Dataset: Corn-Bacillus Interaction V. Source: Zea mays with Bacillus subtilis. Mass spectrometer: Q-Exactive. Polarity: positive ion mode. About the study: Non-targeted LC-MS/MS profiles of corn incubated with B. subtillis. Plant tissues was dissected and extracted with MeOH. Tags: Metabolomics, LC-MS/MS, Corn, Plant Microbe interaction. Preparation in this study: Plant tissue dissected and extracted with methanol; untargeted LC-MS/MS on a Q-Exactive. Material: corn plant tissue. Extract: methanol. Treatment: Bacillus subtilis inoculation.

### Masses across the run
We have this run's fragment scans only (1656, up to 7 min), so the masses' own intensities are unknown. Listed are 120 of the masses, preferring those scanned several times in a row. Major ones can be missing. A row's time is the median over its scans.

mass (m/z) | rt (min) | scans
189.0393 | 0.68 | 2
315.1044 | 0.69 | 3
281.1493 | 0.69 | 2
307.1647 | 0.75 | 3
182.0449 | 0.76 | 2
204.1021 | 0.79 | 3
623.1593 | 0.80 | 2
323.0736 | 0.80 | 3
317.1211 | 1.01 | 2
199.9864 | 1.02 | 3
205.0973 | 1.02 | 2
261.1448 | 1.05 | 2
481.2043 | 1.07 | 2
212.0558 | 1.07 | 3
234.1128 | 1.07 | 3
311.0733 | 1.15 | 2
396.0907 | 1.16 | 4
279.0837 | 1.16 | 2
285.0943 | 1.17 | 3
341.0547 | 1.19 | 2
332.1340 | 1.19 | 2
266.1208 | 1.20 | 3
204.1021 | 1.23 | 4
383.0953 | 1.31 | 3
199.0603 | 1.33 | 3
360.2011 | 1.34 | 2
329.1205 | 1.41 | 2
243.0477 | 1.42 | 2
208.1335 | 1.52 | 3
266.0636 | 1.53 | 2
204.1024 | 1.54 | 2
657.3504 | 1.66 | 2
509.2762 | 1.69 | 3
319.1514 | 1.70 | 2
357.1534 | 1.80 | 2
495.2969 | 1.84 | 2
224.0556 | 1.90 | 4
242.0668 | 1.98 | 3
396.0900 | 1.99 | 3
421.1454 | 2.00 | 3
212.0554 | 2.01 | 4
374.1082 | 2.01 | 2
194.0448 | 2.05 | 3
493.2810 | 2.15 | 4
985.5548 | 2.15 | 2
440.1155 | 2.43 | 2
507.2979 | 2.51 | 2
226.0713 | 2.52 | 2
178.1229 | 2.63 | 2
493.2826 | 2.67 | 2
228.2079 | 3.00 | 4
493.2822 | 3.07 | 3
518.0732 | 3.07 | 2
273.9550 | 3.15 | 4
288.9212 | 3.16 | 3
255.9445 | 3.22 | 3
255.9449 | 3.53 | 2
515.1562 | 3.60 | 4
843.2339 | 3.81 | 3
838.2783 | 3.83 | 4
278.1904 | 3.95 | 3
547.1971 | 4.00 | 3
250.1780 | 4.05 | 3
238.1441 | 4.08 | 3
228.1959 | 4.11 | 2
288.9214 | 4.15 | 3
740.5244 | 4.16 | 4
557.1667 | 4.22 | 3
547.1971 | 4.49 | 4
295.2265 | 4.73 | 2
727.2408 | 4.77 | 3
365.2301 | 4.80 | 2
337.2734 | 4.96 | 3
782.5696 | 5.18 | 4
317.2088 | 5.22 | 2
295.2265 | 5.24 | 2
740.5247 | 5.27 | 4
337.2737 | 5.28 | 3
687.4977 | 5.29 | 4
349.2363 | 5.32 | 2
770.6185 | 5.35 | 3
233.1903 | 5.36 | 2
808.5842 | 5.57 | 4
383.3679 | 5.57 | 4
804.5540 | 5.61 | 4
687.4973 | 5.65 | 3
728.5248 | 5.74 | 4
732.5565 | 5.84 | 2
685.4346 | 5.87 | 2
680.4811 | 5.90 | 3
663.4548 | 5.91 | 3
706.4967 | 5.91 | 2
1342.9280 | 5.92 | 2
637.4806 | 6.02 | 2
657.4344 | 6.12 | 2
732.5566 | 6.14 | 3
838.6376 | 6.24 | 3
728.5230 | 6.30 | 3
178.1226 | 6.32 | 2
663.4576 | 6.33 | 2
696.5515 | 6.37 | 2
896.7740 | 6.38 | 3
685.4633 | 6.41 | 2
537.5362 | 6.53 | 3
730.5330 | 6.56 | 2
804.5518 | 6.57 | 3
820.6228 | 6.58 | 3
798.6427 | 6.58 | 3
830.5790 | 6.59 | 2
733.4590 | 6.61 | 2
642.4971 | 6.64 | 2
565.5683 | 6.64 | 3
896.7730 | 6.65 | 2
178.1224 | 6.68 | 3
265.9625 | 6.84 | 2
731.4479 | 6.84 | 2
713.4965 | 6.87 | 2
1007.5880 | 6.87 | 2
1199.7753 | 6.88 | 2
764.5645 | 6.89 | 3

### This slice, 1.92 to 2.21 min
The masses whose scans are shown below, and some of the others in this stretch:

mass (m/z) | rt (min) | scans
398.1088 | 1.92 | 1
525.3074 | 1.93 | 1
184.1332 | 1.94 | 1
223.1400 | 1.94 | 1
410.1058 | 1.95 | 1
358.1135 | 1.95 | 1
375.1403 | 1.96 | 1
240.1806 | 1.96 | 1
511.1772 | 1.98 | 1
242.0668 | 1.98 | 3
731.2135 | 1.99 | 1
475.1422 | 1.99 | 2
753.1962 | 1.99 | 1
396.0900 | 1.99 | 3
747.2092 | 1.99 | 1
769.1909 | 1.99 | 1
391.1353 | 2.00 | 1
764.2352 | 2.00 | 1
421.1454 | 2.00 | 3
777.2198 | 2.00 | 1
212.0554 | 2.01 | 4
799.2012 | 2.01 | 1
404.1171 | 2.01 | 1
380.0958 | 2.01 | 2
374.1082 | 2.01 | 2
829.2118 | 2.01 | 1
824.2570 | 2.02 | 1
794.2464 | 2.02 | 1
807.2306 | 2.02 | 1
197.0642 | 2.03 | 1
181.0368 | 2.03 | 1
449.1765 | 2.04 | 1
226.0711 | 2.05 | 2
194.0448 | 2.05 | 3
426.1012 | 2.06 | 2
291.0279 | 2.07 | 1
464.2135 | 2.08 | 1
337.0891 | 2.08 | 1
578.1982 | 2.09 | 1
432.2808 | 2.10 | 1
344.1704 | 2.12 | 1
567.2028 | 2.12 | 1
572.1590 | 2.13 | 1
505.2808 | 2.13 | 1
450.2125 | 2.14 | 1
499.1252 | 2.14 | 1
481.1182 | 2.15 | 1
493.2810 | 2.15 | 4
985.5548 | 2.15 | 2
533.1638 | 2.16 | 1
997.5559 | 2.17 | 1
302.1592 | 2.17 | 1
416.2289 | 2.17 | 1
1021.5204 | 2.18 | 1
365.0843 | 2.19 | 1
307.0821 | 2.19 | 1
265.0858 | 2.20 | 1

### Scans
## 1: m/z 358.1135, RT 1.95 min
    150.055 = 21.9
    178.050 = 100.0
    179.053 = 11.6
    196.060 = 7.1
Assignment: Neutral losses: C6H12O6 to 178.050. [M+H]+ of C15H19NO9; probably HMBOA + O-Hex, COc1ccc2c(c1)OC(OC1OC(CO)C(O)C(O)C1O)C(=O)N2 or a near isomer. Estimated probability 0.75.

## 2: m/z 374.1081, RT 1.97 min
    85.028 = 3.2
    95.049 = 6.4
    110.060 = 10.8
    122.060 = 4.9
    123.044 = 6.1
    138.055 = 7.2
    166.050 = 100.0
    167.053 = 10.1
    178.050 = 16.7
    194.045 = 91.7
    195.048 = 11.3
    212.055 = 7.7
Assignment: Level 3: C15H19NO10 | [M+H]+ | DIMBOA + O-Hex or isomer | OC1C(O)C(CO)OC(OC2Oc3cc(OC)ccc3N(O)C2=O)C1O

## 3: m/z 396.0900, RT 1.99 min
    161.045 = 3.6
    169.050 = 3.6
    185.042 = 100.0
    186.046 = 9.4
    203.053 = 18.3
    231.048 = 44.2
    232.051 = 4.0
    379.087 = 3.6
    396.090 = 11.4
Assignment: Appears at about the same time as scan 2, and together they fit one molecule, C15H19NO10, as [M+H]+ there and [M+Na]+ here. [M+Na]+ of C15H19NO10; probably DIMBOA + O-Hex, COc1ccc2c(c1)OC(OC1OC(CO)C(O)C(O)C1O)C(=O)N2O or a near isomer. Estimated probability 0.86.

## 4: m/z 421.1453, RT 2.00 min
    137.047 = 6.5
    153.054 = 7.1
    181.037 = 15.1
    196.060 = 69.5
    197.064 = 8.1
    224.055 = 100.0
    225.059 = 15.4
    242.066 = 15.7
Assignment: [M+NH4]+ of C16H21NO11; probably COc1ccc2c(c1OC)OC(OC1OC(CO)C(O)C(O)C1O)C(=O)N2O or a near isomer. Estimated probability 0.72.

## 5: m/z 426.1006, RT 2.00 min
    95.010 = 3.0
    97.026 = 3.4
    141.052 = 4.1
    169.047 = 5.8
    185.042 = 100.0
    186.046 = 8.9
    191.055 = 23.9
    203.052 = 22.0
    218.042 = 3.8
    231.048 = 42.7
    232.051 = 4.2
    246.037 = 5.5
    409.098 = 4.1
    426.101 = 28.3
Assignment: Appears at about the same time as scan 4, and together they fit one molecule, C16H21NO11, as [M+NH4]+ there and [M+Na]+ here. So this ion is probably C16H21NNaO11+.
Possible structures for C16H21NO11 [M+Na]+ (probability):
  COc1ccc2c(c1OC)OC(OC1OC(CO)C(O)C(O)C1O)C(=O)N2O: 0.46
  COc1ccc2c(c1)OC(O)(C1(O)C(O)OC(CO)C(O)C1O)C(=O)N2OC: 0.05
  COc1cc2c(cc1OC)N(O)C(=O)C(OC1OC(CO)C(O)C(O)C1O)O2 (in silico): 0.04
  COc1c(CO)ccc2c1OC(OC1OC(CO)C(O)C(O)C1O)C(=O)N2O: 0.04
  something else: 0.41

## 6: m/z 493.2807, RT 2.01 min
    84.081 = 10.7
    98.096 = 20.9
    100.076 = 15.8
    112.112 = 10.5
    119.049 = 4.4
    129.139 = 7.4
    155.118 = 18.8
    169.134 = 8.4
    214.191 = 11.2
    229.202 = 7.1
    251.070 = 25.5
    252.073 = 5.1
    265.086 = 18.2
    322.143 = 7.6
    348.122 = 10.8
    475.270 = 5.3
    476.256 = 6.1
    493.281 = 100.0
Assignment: Likely formula C28H36N4O4 ([M+H]+, ion C28H37N4O4+). Estimated probability 0.99.
Possible structures for C28H36N4O4 [M+H]+ (probability):
  O=C1C2c3cc(ccc3OC2c2ccc(O)cc2)C2CC(O)=NCCCN1CCCCNCCCN2: 0.28
  O=C1CC2NCCCNCCCCN(CCCN1)C(=O)C=Cc1ccc(O)c(c1)Oc1ccc2cc1: 0.17
  O=C1CC2NCCCCNCCCN(CCCN1)C(=O)C1c3cc2ccc3OC1c1ccc(O)cc1: 0.05
  O=C1CC2NCCCNCCCCN(CCCN1)C(=O)C1c3c(cccc32)OC1c1ccc(O)cc1: 0.04
  something else: 0.46

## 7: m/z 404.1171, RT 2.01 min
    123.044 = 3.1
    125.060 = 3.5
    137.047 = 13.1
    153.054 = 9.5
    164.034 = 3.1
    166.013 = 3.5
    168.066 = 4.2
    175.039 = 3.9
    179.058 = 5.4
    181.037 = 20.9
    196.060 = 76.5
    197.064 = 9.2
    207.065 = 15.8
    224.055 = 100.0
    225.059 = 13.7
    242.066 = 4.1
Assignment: [M+H]+ of C16H21NO11; a weak lead is COc1ccc2c(c1OC)OC(OC1OC(CO)C(O)C(O)C1O)C(=O)N2O or something close to it. Estimated probability 0.58. Class: Organooxygen compounds.

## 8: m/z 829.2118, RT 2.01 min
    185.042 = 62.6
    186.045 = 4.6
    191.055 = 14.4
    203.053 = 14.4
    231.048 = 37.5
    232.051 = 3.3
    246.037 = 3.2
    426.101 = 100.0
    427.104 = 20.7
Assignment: Comes out with scan 4, and together they fit one molecule, C16H21NO11, as [M+NH4]+ there and [2M+Na]+ here. That would make the ion C32H42N2NaO22+.

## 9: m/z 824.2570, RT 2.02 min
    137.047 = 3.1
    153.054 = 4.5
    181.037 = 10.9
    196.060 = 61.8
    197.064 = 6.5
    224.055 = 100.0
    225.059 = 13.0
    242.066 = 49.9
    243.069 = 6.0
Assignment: Comes out with scan 4, and the two masses fit one molecule, C16H21NO11, as [M+NH4]+ there and [2M+NH4]+ here. So this ion is probably C32H46N3O22+.

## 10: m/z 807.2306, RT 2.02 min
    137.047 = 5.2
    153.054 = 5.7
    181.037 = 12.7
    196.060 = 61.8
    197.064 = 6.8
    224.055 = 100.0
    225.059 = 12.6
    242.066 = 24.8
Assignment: Comes out with scan 4, and the two masses fit one molecule, C16H21NO11, as [M+NH4]+ there and [2M+H]+ here. That would make the ion C32H43N2O22+.

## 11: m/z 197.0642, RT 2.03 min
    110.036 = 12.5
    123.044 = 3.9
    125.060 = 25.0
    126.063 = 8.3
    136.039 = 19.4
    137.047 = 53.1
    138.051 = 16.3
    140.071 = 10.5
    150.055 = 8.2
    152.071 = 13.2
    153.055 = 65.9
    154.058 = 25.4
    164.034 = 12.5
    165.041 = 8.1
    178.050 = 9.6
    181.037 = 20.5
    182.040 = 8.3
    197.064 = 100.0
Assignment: Likely formula C9H9NO4 ([M+H]+, ion C9H10NO4+). The selected precursor is its M+1 isotope peak. Estimated probability 0.91.

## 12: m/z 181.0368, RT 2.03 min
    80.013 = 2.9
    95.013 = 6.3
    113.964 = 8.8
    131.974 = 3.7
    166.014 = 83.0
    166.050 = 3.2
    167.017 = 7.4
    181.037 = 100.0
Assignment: Probably not a sample metabolite as such: calcium adduct ion, CaC2H11N3O4+. Estimated probability 0.57.

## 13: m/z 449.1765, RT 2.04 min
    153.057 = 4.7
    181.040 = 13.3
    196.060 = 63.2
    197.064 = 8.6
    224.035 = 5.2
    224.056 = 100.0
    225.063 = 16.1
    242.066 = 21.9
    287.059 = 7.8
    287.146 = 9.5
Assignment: Likely formula C18H25NO11 ([M+NH4]+, ion C18H29N2O11+). Estimated probability 0.74.

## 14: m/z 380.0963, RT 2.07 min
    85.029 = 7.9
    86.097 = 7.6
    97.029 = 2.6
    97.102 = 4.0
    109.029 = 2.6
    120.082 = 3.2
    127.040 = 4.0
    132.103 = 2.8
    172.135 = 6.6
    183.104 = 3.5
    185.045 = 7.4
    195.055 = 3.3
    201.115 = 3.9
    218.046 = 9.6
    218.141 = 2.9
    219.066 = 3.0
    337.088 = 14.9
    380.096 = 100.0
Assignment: Appears at about the same time as scan 1, and together they fit one molecule, C15H19NO9, as [M+H]+ there and [M+Na]+ here. That would make the ion C15H19NNaO9+.
Possible structures for C15H19NO9 [M+Na]+ (probability):
  COc1ccc(C=C[N+](=O)[O-])cc1OC1OC(CO)C(O)C(O)C1O: 0.07
  cyclo-dopa 5-O-glucoside, O=C(O)C1Cc2cc(OC3OC(CO)C(O)C(O)C3O)c(O)cc2N1: 0.05
  something else: 0.88

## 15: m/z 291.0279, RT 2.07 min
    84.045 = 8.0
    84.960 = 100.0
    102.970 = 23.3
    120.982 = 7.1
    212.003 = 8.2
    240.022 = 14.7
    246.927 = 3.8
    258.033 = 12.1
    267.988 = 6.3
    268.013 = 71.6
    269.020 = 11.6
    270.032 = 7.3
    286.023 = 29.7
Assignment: Probably not a sample metabolite as such: calcium adduct ion, CaC11H11N2O5+. Estimated probability 0.65.

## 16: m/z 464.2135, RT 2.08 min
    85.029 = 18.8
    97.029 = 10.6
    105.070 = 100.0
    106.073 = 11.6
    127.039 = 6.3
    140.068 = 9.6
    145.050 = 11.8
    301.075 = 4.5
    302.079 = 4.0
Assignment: Likely formula C20H30O11 ([M+NH4]+, ion C20H34NO11+). Estimated probability 0.99. Class: Organooxygen compounds.
Possible structures for C20H30O11 [M+NH4]+ (probability):
  CC(OC1OC(COC2OC(CO)C(O)C(O)C2O)C(O)C(O)C1O)c1ccccc1: 0.10
  something else: 0.90

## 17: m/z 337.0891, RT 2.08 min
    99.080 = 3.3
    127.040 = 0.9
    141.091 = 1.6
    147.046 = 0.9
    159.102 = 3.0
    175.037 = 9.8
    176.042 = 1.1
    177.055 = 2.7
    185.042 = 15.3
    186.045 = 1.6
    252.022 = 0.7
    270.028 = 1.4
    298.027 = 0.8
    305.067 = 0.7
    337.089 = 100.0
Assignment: Likely formula C14H18O8 ([M+Na]+, ion C14H18NaO8+). Estimated probability 0.97.
Possible structures for C14H18O8 [M+Na]+ (probability):
  COC(=O)c1ccccc1OC1OC(CO)C(O)C(O)C1O: 0.48
  something else: 0.52

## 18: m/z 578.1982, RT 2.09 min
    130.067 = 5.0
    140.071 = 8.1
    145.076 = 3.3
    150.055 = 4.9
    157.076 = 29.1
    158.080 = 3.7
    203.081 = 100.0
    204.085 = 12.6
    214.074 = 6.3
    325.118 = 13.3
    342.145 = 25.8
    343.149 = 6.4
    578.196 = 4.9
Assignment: Fragments with one fitting formula: 157.076 C10H9N2+, 140.071 C7H10NO2+. Formula: undetermined. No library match.

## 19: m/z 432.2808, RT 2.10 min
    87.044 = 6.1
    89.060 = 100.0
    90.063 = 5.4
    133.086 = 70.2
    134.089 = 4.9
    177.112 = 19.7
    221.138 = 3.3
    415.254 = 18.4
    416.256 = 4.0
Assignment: Neutral losses: NH3 to 415.254. [M+NH4]+ of C18H38O10, probably Nonaethylene glycol, OCCOCCOCCOCCOCCOCCOCCOCCOCCO. Estimated probability 0.88.
Possible structures for C18H38O10 [M+NH4]+ (probability):
  Nonaethylene glycol, OCCOCCOCCOCCOCCOCCOCCOCCOCCO: 0.88
  something else: 0.12

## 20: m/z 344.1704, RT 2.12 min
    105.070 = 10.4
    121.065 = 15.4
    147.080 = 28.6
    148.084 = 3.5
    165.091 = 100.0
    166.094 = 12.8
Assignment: Likely formula C16H22O7 ([M+NH4]+, ion C16H26NO7+). Estimated probability 0.99.

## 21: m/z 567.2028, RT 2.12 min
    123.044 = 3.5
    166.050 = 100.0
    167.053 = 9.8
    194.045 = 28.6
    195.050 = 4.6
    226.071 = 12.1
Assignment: Likely formula C22H31NO15 ([M+NH4]+, ion C22H35N2O15+). Estimated probability 0.99.
Possible structures for C22H31NO15 [M+NH4]+ (probability):
  COc1ccc2c(c1)OC(OC1OC(CO)C(O)C(OC3OC(CO)C(O)C(O)C3O)C1O)C(=O)N2OC (in silico): 0.07
  COc1ccc2c(c1)OC(OC1OC(COC3OC(CO)C(O)C(O)C3O)C(O)C(O)C1O)C(=O)N2OC (in silico): 0.05
  COc1ccc2c(c1)OC(OC1OC(CO)C(OC3OC(CO)C(O)C(O)C3O)C(O)C1O)C(=O)N2OC (in silico): 0.04
  something else: 0.84

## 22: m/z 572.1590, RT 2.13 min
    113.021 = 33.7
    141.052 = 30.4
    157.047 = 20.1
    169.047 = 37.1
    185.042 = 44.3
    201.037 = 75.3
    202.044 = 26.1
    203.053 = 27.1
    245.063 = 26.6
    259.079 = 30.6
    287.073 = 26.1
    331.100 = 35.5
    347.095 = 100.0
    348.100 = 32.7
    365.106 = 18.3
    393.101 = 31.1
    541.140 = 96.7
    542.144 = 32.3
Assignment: Comes out with scan 21, and together they fit one molecule, C22H31NO15, as [M+NH4]+ there and [M+Na]+ here. The ion is then C22H31NNaO15+.

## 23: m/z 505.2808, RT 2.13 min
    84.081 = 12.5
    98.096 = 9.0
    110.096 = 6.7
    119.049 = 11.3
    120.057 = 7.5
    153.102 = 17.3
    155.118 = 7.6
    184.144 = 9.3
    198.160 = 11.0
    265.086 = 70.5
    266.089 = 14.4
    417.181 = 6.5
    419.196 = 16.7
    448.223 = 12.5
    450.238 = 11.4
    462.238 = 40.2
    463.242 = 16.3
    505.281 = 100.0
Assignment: Best ion formula, uncertain: C29H37N4O4+. Estimated probability 0.59.

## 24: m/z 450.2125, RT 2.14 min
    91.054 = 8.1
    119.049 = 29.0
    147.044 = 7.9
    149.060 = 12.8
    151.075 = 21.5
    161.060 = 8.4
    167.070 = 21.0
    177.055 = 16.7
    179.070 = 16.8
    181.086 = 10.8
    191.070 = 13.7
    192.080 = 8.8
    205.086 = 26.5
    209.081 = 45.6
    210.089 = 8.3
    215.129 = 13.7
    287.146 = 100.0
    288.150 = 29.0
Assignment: Composition C23H32NO8+; not identified further. This scan alone may not settle the call. Estimated probability 0.91.

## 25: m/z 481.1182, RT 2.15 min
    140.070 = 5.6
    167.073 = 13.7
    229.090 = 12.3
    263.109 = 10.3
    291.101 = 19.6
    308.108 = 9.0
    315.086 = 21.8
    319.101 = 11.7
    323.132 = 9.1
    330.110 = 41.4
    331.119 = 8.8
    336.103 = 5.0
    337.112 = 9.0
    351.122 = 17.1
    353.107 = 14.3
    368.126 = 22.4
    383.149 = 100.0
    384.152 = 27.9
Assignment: Ranked ion formulas (unconfirmed): C23H21N4O6S+ 0.15. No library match.

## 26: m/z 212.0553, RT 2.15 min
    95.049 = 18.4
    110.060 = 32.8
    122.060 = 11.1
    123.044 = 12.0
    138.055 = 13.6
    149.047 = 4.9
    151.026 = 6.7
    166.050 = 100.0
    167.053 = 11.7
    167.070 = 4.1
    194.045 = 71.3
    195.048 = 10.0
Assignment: Neutral losses: H2O to 194.045, CH2O2 to 166.050, C2H2O3 to 138.055. [M+H]+ of C9H9NO5, probably DIMBOA, COc1ccc2c(c1)OC(O)C(=O)N2O. Estimated probability 0.79. Class: Benzoxazines.
Possible structures for C9H9NO5 [M+H]+ (probability):
  DIMBOA, COc1ccc2c(c1)OC(O)C(=O)N2O: 0.79
  something else: 0.21

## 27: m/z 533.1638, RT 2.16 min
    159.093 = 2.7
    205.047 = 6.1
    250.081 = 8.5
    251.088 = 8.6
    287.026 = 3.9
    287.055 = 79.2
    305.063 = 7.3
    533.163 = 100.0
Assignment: Likely formula C24H30O12 ([M+Na]+, ion C24H30NaO12+). This scan alone may not settle the call. Estimated probability 0.80.

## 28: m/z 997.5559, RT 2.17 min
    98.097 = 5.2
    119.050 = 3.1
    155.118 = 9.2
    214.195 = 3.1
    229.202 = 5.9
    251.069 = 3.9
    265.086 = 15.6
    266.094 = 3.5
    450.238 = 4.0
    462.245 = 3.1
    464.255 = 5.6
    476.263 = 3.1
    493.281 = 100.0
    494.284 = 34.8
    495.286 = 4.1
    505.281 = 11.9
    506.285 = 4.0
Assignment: Fragments with one fitting formula: 155.118 C8H15N2O+, 98.097 C6H12N+. Formula: undetermined. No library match.

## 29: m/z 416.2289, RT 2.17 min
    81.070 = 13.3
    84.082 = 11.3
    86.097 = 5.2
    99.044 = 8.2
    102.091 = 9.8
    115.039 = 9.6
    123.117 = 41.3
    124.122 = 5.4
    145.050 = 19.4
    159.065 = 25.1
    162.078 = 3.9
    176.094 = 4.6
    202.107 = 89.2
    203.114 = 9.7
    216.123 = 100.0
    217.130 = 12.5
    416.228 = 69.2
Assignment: Likely formula C20H33NO8 ([M+H]+, ion C20H34NO8+). Estimated probability 0.95.

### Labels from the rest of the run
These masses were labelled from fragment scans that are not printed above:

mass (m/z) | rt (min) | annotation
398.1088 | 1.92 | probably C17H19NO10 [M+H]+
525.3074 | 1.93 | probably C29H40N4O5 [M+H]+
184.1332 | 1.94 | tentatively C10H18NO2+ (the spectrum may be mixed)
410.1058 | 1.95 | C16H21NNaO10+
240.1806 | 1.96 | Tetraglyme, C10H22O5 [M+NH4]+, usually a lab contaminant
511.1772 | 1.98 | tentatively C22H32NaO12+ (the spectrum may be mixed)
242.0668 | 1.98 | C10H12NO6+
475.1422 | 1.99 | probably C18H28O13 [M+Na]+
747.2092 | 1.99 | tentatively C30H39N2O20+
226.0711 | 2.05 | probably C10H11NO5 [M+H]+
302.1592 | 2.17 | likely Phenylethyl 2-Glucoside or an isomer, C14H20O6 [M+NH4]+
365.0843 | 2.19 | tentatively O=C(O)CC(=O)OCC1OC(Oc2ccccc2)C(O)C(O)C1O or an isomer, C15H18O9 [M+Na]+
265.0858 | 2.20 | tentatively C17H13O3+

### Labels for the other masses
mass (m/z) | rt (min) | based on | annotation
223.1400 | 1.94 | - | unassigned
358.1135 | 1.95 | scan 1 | likely HMBOA + O-Hex or an isomer, C15H19NO9 [M+H]+
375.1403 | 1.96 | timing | probably [M+NH4]+ of the molecule that gives 358.1135 (likely HMBOA + O-Hex or an isomer)
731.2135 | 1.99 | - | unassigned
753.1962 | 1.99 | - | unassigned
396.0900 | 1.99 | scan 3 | likely DIMBOA + O-Hex or an isomer, C15H19NO10 [M+Na]+
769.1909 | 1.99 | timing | probably [2M+Na]+ of the molecule that gives 396.0900 (likely DIMBOA + O-Hex or an isomer)
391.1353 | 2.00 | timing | probably [M+NH4]+ of the molecule that gives 396.0900 (likely DIMBOA + O-Hex or an isomer)
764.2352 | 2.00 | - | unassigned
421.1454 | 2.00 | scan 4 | likely COc1ccc2c(c1OC)OC(OC1OC(CO)C(O)C(O)C1O)C(=O)N2O or an isomer, C16H21NO11 [M+NH4]+
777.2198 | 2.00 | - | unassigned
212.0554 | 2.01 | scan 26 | likely DIMBOA, C9H9NO5 [M+H]+
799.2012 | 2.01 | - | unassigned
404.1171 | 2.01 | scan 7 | tentatively COc1ccc2c(c1OC)OC(OC1OC(CO)C(O)C(O)C1O)C(=O)N2O or an isomer, C16H21NO11 [M+H]+
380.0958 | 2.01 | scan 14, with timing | probably [M+Na]+ of the molecule that gives 358.1135 (likely HMBOA + O-Hex or an isomer)
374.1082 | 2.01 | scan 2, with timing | probably [M+H]+ of the molecule that gives 396.0900 (likely DIMBOA + O-Hex or an isomer)
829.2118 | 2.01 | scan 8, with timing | probably [2M+Na]+ of the molecule that gives 421.1454 (C16H21NO11)
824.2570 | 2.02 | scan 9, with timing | probably [2M+NH4]+ of the molecule that gives 421.1454 (C16H21NO11)
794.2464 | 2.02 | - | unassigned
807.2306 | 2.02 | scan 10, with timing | probably [2M+H]+ of the molecule that gives 421.1454 (C16H21NO11)
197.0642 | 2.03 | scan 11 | perhaps an isotope peak of C9H10NO4+
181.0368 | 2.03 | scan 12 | probably a calcium adduct ion
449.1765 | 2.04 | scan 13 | probably C18H25NO11 [M+NH4]+
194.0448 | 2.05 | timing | probably [M+H-H2O]+ of the molecule that gives 212.0554 (likely DIMBOA)
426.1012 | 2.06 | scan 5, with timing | probably [M+Na]+ of the molecule that gives 421.1454 (C16H21NO11)
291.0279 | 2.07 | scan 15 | probably a calcium adduct ion
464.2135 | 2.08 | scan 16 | probably C20H30O11 [M+NH4]+
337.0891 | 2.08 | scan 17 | probably C14H18O8 [M+Na]+
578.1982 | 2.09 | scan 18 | unassigned
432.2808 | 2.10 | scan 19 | likely Nonaethylene glycol, C18H38O10 [M+NH4]+, usually a lab contaminant
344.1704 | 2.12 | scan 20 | probably C16H22O7 [M+NH4]+
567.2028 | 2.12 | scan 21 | probably C22H31NO15 [M+NH4]+
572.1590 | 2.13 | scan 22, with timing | probably [M+Na]+ of the molecule that gives 567.2028 (C22H31NO15)
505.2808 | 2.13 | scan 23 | tentatively C29H37N4O4+
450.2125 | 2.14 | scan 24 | probably C23H32NO8+
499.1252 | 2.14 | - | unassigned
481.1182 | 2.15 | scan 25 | unassigned
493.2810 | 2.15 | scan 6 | probably C28H36N4O4 [M+H]+
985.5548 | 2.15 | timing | probably [2M+H]+ of the molecule that gives 493.2810 (C28H36N4O4)
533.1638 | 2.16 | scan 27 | probably C24H30O12 [M+Na]+
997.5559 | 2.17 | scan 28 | unassigned
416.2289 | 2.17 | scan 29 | probably C20H33NO8 [M+H]+
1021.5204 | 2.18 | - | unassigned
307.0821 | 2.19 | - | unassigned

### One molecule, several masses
- At 1.95 min, 3 masses probably come from one molecule, likely HMBOA + O-Hex or an isomer (C15H19NO9): 358.1135 [M+H]+, 380.0958 [M+Na]+ and 375.1403 [M+NH4]+.
- At 1.99 min, 4 masses probably come from one molecule, likely DIMBOA + O-Hex or an isomer (C15H19NO10): 396.0900 [M+Na]+, 374.1082 [M+H]+, 391.1353 [M+NH4]+ and 769.1909 [2M+Na]+.
- At 2.00 min, 5 masses probably come from one molecule, likely COc1ccc2c(c1OC)OC(OC1OC(CO)C(O)C(O)C1O)C(=O)N2O or an isomer (C16H21NO11): 421.1454 [M+NH4]+, 426.1012 [M+Na]+, 807.2306 [2M+H]+, 829.2118 [2M+Na]+ and 824.2570 [2M+NH4]+.
- At 2.01 min, 2 masses probably come from one molecule, likely DIMBOA (C9H9NO5): 212.0554 [M+H]+ and 194.0448 [M+H-H2O]+.
- At 2.12 min, 2 masses probably come from one molecule, C22H31NO15: 567.2028 [M+NH4]+ and 572.1590 [M+Na]+.
- At 2.15 min, 2 masses probably come from one molecule, C28H36N4O4: 493.2810 [M+H]+ and 985.5548 [2M+H]+.